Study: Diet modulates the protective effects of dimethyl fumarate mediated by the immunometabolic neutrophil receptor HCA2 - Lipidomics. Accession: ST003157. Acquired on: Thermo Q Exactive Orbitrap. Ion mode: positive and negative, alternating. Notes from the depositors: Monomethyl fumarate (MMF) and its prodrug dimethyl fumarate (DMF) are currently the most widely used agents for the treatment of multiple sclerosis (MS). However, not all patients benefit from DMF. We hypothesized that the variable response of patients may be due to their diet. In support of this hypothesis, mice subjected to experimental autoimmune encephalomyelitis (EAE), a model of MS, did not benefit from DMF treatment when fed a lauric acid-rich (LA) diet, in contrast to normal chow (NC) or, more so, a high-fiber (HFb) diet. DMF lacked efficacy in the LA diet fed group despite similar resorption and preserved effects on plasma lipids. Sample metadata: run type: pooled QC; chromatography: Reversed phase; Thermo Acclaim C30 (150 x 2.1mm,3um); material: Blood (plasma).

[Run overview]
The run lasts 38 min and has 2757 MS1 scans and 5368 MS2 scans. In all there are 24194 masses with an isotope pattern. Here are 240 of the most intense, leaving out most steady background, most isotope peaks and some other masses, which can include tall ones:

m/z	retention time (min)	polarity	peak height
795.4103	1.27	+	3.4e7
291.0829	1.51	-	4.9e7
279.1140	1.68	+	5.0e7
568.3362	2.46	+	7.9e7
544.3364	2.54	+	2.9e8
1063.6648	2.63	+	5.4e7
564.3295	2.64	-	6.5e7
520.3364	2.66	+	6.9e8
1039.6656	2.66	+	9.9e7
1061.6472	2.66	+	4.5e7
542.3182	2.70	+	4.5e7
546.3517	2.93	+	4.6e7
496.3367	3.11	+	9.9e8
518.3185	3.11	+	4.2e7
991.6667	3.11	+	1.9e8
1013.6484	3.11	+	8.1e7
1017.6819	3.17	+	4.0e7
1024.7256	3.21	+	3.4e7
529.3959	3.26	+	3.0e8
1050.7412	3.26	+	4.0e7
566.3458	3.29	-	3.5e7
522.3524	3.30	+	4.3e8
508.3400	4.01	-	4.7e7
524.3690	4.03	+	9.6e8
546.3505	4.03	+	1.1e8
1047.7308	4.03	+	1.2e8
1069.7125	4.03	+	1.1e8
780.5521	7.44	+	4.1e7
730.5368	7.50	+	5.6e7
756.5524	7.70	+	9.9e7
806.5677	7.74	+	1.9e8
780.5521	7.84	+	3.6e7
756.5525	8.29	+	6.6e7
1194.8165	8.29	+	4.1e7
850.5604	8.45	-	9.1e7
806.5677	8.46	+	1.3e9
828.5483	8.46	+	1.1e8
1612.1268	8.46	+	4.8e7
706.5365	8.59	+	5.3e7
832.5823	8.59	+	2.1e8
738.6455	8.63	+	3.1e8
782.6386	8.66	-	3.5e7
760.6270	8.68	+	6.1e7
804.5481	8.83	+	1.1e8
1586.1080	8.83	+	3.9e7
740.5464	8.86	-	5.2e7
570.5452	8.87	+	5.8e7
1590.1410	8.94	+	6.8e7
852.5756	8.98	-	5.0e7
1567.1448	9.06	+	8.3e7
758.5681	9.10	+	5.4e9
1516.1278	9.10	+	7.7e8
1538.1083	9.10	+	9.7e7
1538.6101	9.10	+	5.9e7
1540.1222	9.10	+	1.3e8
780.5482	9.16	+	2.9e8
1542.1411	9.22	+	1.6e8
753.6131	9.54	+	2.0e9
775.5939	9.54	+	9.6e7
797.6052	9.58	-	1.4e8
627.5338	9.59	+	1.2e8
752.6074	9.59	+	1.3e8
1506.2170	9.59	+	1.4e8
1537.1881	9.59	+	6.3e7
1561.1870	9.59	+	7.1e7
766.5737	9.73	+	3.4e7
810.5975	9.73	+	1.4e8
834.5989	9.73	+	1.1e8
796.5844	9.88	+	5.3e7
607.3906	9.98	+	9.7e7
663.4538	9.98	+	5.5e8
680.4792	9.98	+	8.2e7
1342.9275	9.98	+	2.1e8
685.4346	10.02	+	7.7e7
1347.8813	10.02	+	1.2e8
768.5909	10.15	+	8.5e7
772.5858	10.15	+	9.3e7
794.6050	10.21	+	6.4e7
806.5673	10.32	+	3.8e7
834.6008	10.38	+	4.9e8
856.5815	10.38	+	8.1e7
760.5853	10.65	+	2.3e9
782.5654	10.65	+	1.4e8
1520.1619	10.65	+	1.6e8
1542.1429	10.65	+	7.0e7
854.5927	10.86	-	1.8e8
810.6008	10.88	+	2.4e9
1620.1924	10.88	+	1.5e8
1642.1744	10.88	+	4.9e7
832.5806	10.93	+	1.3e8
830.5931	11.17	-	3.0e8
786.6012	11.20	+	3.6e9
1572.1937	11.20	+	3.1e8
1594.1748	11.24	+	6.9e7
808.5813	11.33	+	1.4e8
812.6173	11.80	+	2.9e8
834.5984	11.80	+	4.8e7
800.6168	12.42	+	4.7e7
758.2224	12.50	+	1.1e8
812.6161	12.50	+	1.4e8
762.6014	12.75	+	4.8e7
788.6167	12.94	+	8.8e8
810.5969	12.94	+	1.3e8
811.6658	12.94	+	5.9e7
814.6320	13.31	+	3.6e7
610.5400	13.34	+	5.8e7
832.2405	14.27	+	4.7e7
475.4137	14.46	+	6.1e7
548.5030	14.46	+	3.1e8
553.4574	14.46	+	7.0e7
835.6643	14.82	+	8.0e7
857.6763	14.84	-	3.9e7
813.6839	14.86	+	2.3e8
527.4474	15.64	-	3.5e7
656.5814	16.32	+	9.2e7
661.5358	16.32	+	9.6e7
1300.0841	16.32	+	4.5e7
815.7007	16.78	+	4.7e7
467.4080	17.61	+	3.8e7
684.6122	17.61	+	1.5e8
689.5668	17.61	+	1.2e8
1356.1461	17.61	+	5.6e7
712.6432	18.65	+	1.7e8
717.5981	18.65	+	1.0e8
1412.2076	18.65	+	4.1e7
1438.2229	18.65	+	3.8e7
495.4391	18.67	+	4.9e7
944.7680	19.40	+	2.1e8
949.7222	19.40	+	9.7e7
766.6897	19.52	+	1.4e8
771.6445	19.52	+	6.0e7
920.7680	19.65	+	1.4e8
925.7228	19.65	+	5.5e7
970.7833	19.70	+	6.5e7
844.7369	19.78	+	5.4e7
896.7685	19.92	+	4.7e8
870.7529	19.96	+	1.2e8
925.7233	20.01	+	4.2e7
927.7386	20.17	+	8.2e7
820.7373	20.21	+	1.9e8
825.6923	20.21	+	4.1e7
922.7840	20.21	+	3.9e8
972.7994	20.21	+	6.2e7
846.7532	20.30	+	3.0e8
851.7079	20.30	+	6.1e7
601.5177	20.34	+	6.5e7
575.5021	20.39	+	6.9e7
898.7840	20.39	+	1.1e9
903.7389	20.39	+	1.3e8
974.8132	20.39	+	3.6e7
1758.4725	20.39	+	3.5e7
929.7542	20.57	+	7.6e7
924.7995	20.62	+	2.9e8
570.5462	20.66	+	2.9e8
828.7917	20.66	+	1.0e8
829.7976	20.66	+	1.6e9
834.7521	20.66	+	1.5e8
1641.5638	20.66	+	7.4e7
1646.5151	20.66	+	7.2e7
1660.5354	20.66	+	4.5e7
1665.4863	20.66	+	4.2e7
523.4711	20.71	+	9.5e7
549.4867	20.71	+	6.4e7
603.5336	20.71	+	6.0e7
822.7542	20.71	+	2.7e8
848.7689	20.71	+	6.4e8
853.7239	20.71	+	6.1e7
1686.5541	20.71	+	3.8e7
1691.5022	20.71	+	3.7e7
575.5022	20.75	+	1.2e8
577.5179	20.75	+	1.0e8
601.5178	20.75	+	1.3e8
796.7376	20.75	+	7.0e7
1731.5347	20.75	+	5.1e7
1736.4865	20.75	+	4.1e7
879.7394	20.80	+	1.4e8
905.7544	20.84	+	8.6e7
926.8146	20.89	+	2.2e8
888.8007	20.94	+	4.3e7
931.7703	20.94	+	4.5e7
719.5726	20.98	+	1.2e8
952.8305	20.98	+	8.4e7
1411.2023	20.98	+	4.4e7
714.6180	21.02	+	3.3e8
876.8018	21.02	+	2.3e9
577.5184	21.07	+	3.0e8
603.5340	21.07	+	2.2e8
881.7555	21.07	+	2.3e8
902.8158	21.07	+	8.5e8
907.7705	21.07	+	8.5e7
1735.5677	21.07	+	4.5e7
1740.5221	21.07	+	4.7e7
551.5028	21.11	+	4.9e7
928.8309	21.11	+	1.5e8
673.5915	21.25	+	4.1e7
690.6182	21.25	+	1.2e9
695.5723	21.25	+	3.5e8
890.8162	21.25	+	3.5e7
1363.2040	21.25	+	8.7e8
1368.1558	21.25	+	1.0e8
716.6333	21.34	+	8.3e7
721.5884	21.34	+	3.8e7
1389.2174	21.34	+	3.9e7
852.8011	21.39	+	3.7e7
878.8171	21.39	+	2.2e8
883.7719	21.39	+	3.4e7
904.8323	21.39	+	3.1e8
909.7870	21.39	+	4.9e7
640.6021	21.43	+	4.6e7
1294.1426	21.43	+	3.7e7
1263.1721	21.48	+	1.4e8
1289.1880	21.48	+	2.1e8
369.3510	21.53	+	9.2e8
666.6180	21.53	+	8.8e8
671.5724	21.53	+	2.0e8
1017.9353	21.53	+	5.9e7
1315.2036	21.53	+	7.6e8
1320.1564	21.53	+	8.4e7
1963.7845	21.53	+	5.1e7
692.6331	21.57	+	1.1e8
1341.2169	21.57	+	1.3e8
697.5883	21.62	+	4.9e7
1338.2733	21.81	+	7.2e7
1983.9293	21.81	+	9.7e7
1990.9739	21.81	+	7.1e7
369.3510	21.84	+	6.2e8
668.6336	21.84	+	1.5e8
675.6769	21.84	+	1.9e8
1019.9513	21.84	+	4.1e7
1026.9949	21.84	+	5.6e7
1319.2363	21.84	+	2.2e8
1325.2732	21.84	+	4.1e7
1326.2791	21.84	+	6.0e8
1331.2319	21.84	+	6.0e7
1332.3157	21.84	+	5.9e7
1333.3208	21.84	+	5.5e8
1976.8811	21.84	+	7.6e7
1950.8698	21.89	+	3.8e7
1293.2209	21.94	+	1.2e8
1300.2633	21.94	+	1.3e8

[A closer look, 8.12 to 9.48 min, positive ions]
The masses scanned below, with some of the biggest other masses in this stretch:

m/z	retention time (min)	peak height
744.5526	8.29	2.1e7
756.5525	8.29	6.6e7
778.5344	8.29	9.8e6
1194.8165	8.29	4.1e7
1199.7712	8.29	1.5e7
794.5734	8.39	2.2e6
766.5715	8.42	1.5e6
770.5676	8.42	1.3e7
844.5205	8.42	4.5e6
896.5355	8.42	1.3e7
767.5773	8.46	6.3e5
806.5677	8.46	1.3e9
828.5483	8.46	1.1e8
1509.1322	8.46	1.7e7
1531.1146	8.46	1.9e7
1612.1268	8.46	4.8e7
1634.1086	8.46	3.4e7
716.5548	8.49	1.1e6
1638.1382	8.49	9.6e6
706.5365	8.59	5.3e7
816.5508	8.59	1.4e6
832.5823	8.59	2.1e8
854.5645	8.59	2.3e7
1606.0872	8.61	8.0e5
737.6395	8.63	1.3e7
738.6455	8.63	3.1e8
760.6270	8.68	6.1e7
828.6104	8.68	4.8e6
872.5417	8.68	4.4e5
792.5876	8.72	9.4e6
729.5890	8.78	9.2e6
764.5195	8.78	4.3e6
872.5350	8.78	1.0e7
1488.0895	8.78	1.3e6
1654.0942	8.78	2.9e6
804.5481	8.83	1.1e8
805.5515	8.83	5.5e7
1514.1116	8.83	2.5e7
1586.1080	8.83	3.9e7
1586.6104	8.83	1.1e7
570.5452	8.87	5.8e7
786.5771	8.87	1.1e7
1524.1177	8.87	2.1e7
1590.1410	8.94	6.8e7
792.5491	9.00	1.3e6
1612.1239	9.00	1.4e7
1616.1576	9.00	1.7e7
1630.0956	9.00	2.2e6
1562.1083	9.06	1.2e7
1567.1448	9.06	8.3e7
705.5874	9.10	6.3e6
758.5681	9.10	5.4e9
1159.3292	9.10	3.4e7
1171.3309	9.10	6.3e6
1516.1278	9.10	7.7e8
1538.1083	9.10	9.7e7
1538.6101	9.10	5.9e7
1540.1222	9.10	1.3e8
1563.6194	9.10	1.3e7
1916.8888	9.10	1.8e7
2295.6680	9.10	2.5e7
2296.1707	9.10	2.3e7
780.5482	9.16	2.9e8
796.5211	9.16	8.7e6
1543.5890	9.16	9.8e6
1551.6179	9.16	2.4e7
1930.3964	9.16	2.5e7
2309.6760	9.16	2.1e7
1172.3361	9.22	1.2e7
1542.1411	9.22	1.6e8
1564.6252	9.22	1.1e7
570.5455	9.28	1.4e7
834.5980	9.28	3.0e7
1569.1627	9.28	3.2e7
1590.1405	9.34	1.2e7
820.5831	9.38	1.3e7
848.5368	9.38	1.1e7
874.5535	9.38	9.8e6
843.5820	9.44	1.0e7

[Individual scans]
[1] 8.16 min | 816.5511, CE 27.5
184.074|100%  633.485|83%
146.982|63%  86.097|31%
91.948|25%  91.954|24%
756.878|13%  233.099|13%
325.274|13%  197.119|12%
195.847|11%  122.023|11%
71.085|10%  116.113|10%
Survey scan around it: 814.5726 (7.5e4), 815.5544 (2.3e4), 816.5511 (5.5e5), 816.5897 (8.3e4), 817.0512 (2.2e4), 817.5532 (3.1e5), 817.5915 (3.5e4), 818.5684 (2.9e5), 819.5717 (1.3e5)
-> Best ion formula, uncertain: C45H80NNaO8P+. The call may need more than this one scan.
Peak formulas, by exact mass:
- 197.119 C11H17O3+
- 146.982 C2H5NaO4P+
- 86.097 C5H12N+
- 71.085 C5H11+

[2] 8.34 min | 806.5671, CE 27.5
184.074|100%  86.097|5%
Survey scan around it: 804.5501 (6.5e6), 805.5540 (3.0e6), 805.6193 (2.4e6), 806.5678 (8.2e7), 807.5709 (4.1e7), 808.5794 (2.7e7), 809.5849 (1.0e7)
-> Lipid PC 38:6 (C46H80NO8P, [M+H]+); chains and positions are not fixed.
Peak formulas, by exact mass:
- 184.074 C5H15NO4P+
- 86.097 C5H12N+

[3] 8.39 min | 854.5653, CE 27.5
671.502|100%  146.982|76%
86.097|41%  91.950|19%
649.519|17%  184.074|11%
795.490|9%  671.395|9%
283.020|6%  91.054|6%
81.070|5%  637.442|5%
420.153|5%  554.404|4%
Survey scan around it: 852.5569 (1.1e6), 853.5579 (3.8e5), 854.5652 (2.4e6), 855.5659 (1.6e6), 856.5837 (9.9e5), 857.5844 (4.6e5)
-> Ion C48H82NNaO8P+, likely [M+Na]+ of C48H82NO8P; structure open. Likely class: Glycerophospholipids.
Peak formulas, by exact mass:
- 146.982 C2H5NaO4P+
- 91.054 C7H7+
- 86.097 C5H12N+
- 81.070 C6H9+

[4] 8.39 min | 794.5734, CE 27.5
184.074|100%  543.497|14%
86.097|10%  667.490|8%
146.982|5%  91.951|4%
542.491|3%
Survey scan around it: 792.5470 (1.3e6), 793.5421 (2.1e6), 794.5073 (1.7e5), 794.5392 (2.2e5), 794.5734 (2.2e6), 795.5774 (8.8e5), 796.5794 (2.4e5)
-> Ion C45H81NO8P+, likely [M+H]+ of C45H80NO8P; structure open. Likely class: Glycerophospholipids.
Peak formulas, by exact mass:
- 543.497 C33H67O5+
- 184.074 C5H15NO4P+
- 86.097 C5H12N+

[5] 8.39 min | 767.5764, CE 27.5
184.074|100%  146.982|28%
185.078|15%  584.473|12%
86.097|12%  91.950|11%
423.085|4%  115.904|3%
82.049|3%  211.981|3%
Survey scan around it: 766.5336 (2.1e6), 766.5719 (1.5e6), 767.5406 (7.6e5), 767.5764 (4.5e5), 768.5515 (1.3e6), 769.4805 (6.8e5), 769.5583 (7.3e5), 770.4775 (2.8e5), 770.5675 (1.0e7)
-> Composition C44H81NO7P+; not identified further. Likely class: Glycerophospholipids. The selected precursor is its M+1 isotope peak. The spectrum may be mixed.

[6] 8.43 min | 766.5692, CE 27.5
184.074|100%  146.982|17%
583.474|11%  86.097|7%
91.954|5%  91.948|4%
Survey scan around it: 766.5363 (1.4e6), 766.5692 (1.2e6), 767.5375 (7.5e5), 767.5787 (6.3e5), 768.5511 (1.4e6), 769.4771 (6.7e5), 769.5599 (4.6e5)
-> Best ion formula, uncertain: C44H81NO7P+. Likely class: Glycerophospholipids. The spectrum may be mixed.
Peak formulas, by exact mass:
- 184.074 C5H15NO4P+
- 86.097 C5H12N+

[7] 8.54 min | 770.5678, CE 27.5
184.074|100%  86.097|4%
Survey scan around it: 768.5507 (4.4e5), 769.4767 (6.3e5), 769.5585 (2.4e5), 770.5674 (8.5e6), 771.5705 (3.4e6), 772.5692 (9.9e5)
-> Composition C43H81NO8P+; not identified further. Likely class: Glycerophospholipids.
Peak formulas, by exact mass:
- 184.074 C5H15NO4P+
- 86.097 C5H12N+

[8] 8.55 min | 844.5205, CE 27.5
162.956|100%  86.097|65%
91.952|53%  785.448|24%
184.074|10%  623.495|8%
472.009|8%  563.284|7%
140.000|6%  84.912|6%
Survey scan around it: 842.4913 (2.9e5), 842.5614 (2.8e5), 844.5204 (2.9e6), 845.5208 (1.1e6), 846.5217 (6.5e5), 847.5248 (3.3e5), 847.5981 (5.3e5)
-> This mass peaks at the same time as that of scan 2, and together they fit one molecule, C46H80NO8P, as [M+H]+ there and [M+K]+ here. Without that clue: Mass differences fit C3H9N to 785.448.

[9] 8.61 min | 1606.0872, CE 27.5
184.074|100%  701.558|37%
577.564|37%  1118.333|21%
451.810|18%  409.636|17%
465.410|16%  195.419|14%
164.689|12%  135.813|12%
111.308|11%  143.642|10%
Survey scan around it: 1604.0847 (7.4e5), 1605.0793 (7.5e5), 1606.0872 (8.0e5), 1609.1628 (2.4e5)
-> Composition C90H156N2NaO16P2+; not identified further. This ion alone may not settle the call. Much of the strong signal is not assigned to this ion.

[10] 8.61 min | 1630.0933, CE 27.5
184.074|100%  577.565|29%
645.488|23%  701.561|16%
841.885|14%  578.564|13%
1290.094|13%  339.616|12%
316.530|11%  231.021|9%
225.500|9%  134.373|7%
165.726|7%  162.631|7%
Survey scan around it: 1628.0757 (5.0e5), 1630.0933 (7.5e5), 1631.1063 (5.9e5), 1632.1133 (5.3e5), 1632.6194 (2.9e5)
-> Best ion formula, uncertain: C92H156N2NaO16P2+. This ion alone may not settle the call. Much of the strong signal is not assigned to this ion.

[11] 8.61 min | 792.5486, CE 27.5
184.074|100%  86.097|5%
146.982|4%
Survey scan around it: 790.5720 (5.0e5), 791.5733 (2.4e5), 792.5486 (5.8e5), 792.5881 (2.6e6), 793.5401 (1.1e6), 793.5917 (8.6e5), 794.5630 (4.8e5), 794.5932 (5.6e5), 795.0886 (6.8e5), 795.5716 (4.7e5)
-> Composition C43H80NNaO8P+; not identified further. Likely class: Glycerophospholipids. This ion alone may not settle the call.
Peak formulas, by exact mass:
- 86.097 C5H12N+

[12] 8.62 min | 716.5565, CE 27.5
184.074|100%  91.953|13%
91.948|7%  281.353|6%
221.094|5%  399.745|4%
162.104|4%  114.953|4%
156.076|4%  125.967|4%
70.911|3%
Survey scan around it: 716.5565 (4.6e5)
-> ether phosphatidylcholine; PC O-32:2; C40H78NO7P; [M+H]+.
Peak formulas, by exact mass:
- 221.094 C9H18O4P+
- 184.074 C5H15NO4P+

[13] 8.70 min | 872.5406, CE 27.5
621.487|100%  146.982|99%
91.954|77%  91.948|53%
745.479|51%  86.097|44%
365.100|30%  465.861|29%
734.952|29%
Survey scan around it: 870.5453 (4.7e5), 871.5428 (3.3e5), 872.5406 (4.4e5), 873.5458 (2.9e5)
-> Best ion formula, uncertain: C47H80NNaO10P+. This ion alone may not settle the call.
Peak formulas, by exact mass:
- 146.982 C2H5NaO4P+
- 86.097 C5H12N+

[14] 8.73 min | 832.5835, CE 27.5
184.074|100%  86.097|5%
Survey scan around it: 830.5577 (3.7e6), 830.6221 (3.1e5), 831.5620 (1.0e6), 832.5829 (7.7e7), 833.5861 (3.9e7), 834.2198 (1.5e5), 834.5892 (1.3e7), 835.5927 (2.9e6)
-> This mass peaks at the same time as that of scan 3, and together they fit one molecule, C48H82NO8P, as [M+Na]+ there and [M+H]+ here. So this ion is probably C48H83NO8P+.
Peak formulas, by exact mass:
- 184.074 C5H15NO4P+
- 86.097 C5H12N+

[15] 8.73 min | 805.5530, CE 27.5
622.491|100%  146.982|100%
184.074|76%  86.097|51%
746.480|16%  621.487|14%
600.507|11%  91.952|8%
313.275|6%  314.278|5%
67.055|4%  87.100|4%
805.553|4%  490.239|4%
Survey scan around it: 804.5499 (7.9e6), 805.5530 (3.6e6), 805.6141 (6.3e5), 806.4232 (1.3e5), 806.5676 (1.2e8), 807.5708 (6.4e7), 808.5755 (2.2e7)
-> Probably PC 38:7, C46H78NO8P, as [M+H]+. The selected precursor is its M+1 isotope peak.

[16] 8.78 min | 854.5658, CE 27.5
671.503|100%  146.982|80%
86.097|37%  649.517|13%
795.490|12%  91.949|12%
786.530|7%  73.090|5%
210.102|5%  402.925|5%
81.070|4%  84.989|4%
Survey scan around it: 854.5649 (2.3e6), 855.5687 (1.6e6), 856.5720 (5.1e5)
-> Ion C48H82NNaO8P+, likely [M+Na]+ of C48H82NO8P; structure open. Likely class: Glycerophospholipids.
Peak formulas, by exact mass:
- 795.490 C45H73NaO8P+ loss of C3H9N
- 146.982 C2H5NaO4P+
- 86.097 C5H12N+
- 84.989 CH2NaO3+
- 81.070 C6H9+

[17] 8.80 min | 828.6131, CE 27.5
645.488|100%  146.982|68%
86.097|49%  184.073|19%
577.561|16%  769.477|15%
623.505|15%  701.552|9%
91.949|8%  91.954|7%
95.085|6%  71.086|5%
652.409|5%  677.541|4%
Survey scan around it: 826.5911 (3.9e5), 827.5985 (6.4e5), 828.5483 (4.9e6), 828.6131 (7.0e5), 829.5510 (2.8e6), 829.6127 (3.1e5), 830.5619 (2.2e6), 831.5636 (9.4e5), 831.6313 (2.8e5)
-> Not annotated. The spectrum may be mixed.

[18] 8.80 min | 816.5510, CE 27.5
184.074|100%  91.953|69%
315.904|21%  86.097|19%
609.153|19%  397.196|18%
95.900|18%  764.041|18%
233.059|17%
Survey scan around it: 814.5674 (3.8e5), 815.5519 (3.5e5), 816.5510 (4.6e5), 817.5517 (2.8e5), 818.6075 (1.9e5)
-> Best ion formula, uncertain: C47H79NO8P+.
Peak formulas, by exact mass:
- 184.074 C5H15NO4P+
- 86.097 C5H12N+

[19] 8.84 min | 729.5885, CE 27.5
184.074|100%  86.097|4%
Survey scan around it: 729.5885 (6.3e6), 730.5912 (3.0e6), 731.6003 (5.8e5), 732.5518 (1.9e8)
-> [M+H]+ of SM 36:2;O2, C41H81N2O6P (rule-based lipid annotation). Only the total of carbons and double bonds is known.
Peak formulas, by exact mass:
- 184.074 C5H15NO4P+

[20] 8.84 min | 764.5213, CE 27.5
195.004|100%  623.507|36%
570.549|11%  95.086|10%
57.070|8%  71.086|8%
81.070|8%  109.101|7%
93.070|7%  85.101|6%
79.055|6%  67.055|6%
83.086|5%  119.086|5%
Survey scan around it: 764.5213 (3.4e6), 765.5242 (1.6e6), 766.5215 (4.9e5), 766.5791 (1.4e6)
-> Composition C43H75NO8P+; not identified further. A better scan would help confirm this.

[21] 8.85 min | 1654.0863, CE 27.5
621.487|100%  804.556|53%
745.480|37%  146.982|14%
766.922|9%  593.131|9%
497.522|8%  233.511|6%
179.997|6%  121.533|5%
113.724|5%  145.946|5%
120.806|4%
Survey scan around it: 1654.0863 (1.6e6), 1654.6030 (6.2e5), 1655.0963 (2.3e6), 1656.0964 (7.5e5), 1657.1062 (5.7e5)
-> Best ion formula, uncertain: C94H156N2NaO16P2+. This ion alone may not settle the call. Much of the strong signal is not assigned to this ion.

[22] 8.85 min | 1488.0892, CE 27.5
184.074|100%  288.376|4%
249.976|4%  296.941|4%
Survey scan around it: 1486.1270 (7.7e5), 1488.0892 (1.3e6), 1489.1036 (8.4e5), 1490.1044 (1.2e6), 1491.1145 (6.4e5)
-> Best ion formula, uncertain: C82H157N2O16P2+.
Peak formulas, by exact mass:
- 184.074 C5H15NO4P+

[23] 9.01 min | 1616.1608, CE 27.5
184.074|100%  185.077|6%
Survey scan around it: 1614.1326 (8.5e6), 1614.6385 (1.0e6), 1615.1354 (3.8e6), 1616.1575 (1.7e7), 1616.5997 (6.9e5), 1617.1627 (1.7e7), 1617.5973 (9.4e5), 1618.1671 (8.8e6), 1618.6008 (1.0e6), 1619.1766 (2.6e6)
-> Tentatively the lipid PC 38:5 (C46H82NO8P, [2M+H]+). This ion alone may not settle the call.
Peak formulas, by exact mass:
- 184.074 C5H15NO4P+

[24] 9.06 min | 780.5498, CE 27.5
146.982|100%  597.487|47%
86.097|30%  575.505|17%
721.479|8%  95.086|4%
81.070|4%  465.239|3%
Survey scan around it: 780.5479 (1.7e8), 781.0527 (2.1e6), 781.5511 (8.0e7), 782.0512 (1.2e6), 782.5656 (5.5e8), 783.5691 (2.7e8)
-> Composition C42H80NNaO8P+; not identified further. Likely class: Glycerophospholipids.
Peak formulas, by exact mass:
- 721.479 C39H71NaO8P+ loss of C3H9N
- 146.982 C2H5NaO4P+
- 95.086 C7H11+
- 86.097 C5H12N+

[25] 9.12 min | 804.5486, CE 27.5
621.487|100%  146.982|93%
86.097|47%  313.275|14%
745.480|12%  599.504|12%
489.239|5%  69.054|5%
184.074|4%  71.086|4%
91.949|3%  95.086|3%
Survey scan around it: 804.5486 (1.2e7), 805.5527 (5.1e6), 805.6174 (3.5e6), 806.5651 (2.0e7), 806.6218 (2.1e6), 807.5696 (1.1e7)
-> Ion C44H80NNaO8P+, likely [M+Na]+ of C44H80NO8P; structure open. Likely class: Glycerophospholipids.
Peak formulas, by exact mass:
- 745.480 C41H71NaO8P+ loss of C3H9N
- 489.239 C25H39NaO6P+
- 313.275 C19H37O3+
- 146.982 C2H5NaO4P+
- 86.097 C5H12N+

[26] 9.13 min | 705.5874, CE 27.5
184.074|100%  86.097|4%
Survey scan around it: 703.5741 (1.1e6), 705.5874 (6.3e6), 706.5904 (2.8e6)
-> Lipid: SM 34:0;O2 (C39H81N2O6P, [M+H]+).
Peak formulas, by exact mass:
- 184.074 C5H15NO4P+

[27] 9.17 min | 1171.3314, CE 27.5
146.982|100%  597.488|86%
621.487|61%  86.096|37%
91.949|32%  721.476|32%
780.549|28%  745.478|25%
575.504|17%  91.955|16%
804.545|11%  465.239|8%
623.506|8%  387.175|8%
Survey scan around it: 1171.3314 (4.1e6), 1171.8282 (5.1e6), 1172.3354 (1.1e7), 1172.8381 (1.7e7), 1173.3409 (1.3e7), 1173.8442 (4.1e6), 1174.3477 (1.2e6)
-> Reads as multiply charged ion. This ion alone may not settle the call. The spectrum may be mixed.

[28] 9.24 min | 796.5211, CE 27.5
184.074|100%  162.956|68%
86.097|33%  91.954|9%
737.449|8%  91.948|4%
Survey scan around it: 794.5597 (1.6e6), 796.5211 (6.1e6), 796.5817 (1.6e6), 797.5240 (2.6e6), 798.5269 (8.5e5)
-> Comes out with scan 24, and the two masses fit one molecule, C42H80NO8P, as [M+Na]+ there and [M+K]+ here. Lipid PC 34:2 (C42H80NO8P, [M+K]+); chains and positions are not fixed. This ion alone may not settle the call.
Peak formulas, by exact mass:
- 737.449 C39H71KO8P+ loss of C3H9N
- 162.956 C2H5KO4P+
- 86.097 C5H12N+

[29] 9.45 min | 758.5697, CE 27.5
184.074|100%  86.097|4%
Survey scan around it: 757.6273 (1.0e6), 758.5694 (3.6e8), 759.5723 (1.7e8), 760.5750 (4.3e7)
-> This mass peaks at the same time as that of scan 28, and together they fit one molecule, C42H80NO8P, as [M+K]+ there and [M+H]+ here. So this ion is probably C42H81NO8P+.
Peak formulas, by exact mass:
- 184.074 C5H15NO4P+
- 86.097 C5H12N+

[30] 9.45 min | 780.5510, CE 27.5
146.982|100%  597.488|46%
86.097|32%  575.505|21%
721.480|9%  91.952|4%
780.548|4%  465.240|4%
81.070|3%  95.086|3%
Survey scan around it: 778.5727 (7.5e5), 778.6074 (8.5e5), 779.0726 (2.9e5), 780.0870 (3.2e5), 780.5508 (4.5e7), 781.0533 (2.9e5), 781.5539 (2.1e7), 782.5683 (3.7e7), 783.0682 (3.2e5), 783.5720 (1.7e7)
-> This mass peaks at the same time as that of scan 28, and together they fit one molecule, C42H80NO8P, as [M+K]+ there and [M+Na]+ here. That would make the ion C42H80NNaO8P+.
Peak formulas, by exact mass:
- 780.548 C42H80NNaO8P+ precursor
- 721.480 C39H71NaO8P+ loss of C3H9N
- 146.982 C2H5NaO4P+
- 86.097 C5H12N+

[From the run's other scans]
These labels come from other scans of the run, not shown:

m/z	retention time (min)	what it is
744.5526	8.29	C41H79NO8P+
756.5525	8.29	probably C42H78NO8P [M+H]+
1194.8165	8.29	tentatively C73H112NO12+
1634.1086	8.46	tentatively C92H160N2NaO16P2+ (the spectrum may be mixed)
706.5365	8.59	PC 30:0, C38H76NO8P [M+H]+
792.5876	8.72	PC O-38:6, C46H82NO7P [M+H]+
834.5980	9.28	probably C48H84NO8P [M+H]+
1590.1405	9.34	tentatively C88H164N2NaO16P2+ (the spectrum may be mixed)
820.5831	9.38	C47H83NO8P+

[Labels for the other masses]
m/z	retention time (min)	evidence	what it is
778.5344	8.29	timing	probably [M+Na]+ of the molecule that gives 756.5525 (C42H78NO8P)
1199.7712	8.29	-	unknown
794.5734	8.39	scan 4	probably C45H80NO8P [M+H]+
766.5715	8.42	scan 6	tentatively C44H81NO7P+ (the spectrum may be mixed)
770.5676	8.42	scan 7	C43H81NO8P+
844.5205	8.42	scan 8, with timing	probably [M+K]+ of the molecule that gives 806.5677 (PC 38:6)
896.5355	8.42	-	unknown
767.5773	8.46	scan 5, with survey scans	probably an isotope peak of 766.5715
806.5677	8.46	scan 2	PC 38:6, C46H80NO8P [M+H]+
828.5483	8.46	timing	probably [M+Na]+ of the molecule that gives 806.5677 (PC 38:6)
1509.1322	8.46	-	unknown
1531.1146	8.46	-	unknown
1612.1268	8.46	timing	probably [2M+H]+ of the molecule that gives 806.5677 (PC 38:6)
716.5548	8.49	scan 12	PC O-32:2, C40H78NO7P [M+H]+
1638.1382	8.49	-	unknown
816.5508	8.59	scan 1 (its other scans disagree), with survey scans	probably an isotope peak of 815.5505, and not the ion that its scan alone suggests
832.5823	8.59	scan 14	probably C48H82NO8P [M+H]+
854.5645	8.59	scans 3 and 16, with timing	probably [M+Na]+ of the molecule that gives 832.5823 (C48H82NO8P)
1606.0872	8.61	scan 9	probably C90H156N2NaO16P2+ (the spectrum may be mixed)
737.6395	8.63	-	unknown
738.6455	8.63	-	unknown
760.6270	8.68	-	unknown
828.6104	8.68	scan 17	unknown
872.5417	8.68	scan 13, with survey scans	probably an isotope peak of 870.5433, and not the ion that its scan alone suggests
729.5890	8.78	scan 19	SM 36:2;O2, C41H81N2O6P [M+H]+
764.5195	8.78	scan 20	probably C43H75NO8P+
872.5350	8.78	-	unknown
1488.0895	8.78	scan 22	tentatively C82H157N2O16P2+
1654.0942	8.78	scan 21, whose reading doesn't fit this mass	unknown
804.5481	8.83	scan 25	probably C44H80NO8P [M+Na]+
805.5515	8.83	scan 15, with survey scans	probably an isotope peak of 804.5481
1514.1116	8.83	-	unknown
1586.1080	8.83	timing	probably [2M+Na]+ of the molecule that gives 804.5481 (C44H80NO8P)
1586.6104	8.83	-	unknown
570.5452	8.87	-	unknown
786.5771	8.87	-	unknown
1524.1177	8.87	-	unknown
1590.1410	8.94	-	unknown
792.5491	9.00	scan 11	probably C43H80NNaO8P+
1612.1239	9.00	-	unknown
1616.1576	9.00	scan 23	tentatively PC 38:5, C46H82NO8P [2M+H]+
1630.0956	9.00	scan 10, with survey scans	probably an isotope peak of 1629.0916, and not the ion that its scan alone suggests
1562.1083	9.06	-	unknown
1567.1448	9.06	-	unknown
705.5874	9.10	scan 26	SM 34:0;O2, C39H81N2O6P [M+H]+
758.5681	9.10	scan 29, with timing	probably [M+H]+ of the molecule that gives 796.5211 (likely PC 34:2)
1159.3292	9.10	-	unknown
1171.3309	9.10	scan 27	probably a multiply charged ion
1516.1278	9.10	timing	probably [2M+H]+ of the molecule that gives 796.5211 (likely PC 34:2)
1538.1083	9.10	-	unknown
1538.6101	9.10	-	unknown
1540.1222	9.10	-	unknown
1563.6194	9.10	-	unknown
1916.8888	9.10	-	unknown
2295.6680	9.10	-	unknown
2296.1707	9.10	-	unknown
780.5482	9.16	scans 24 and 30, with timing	probably [M+Na]+ of the molecule that gives 796.5211 (likely PC 34:2)
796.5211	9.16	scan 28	likely PC 34:2, C42H80NO8P [M+K]+
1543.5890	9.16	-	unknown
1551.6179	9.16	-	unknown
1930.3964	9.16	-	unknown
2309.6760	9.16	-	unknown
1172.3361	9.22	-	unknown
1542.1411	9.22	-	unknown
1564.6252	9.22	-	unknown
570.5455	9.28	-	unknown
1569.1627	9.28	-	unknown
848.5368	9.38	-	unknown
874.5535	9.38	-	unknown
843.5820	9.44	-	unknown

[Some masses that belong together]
- At 8.29 min, 2 masses probably come from one molecule, C42H78NO8P: 756.5525 [M+H]+ and 778.5344 [M+Na]+.
- At 8.46 min, 4 masses probably come from one molecule, PC 38:6 (C46H80NO8P): 806.5677 [M+H]+, 828.5483 [M+Na]+, 844.5205 [M+K]+ and 1612.1268 [2M+H]+.
- At 8.59 min, 2 masses probably come from one molecule, C48H82NO8P: 832.5823 [M+H]+ and 854.5645 [M+Na]+.
- At 8.83 min, 2 masses probably come from one molecule, C44H80NO8P: 804.5481 [M+Na]+ and 1586.1080 [2M+Na]+.
- At 9.16 min, 4 masses probably come from one molecule, likely PC 34:2 (C42H80NO8P): 796.5211 [M+K]+, 758.5681 [M+H]+, 780.5482 [M+Na]+ and 1516.1278 [2M+H]+.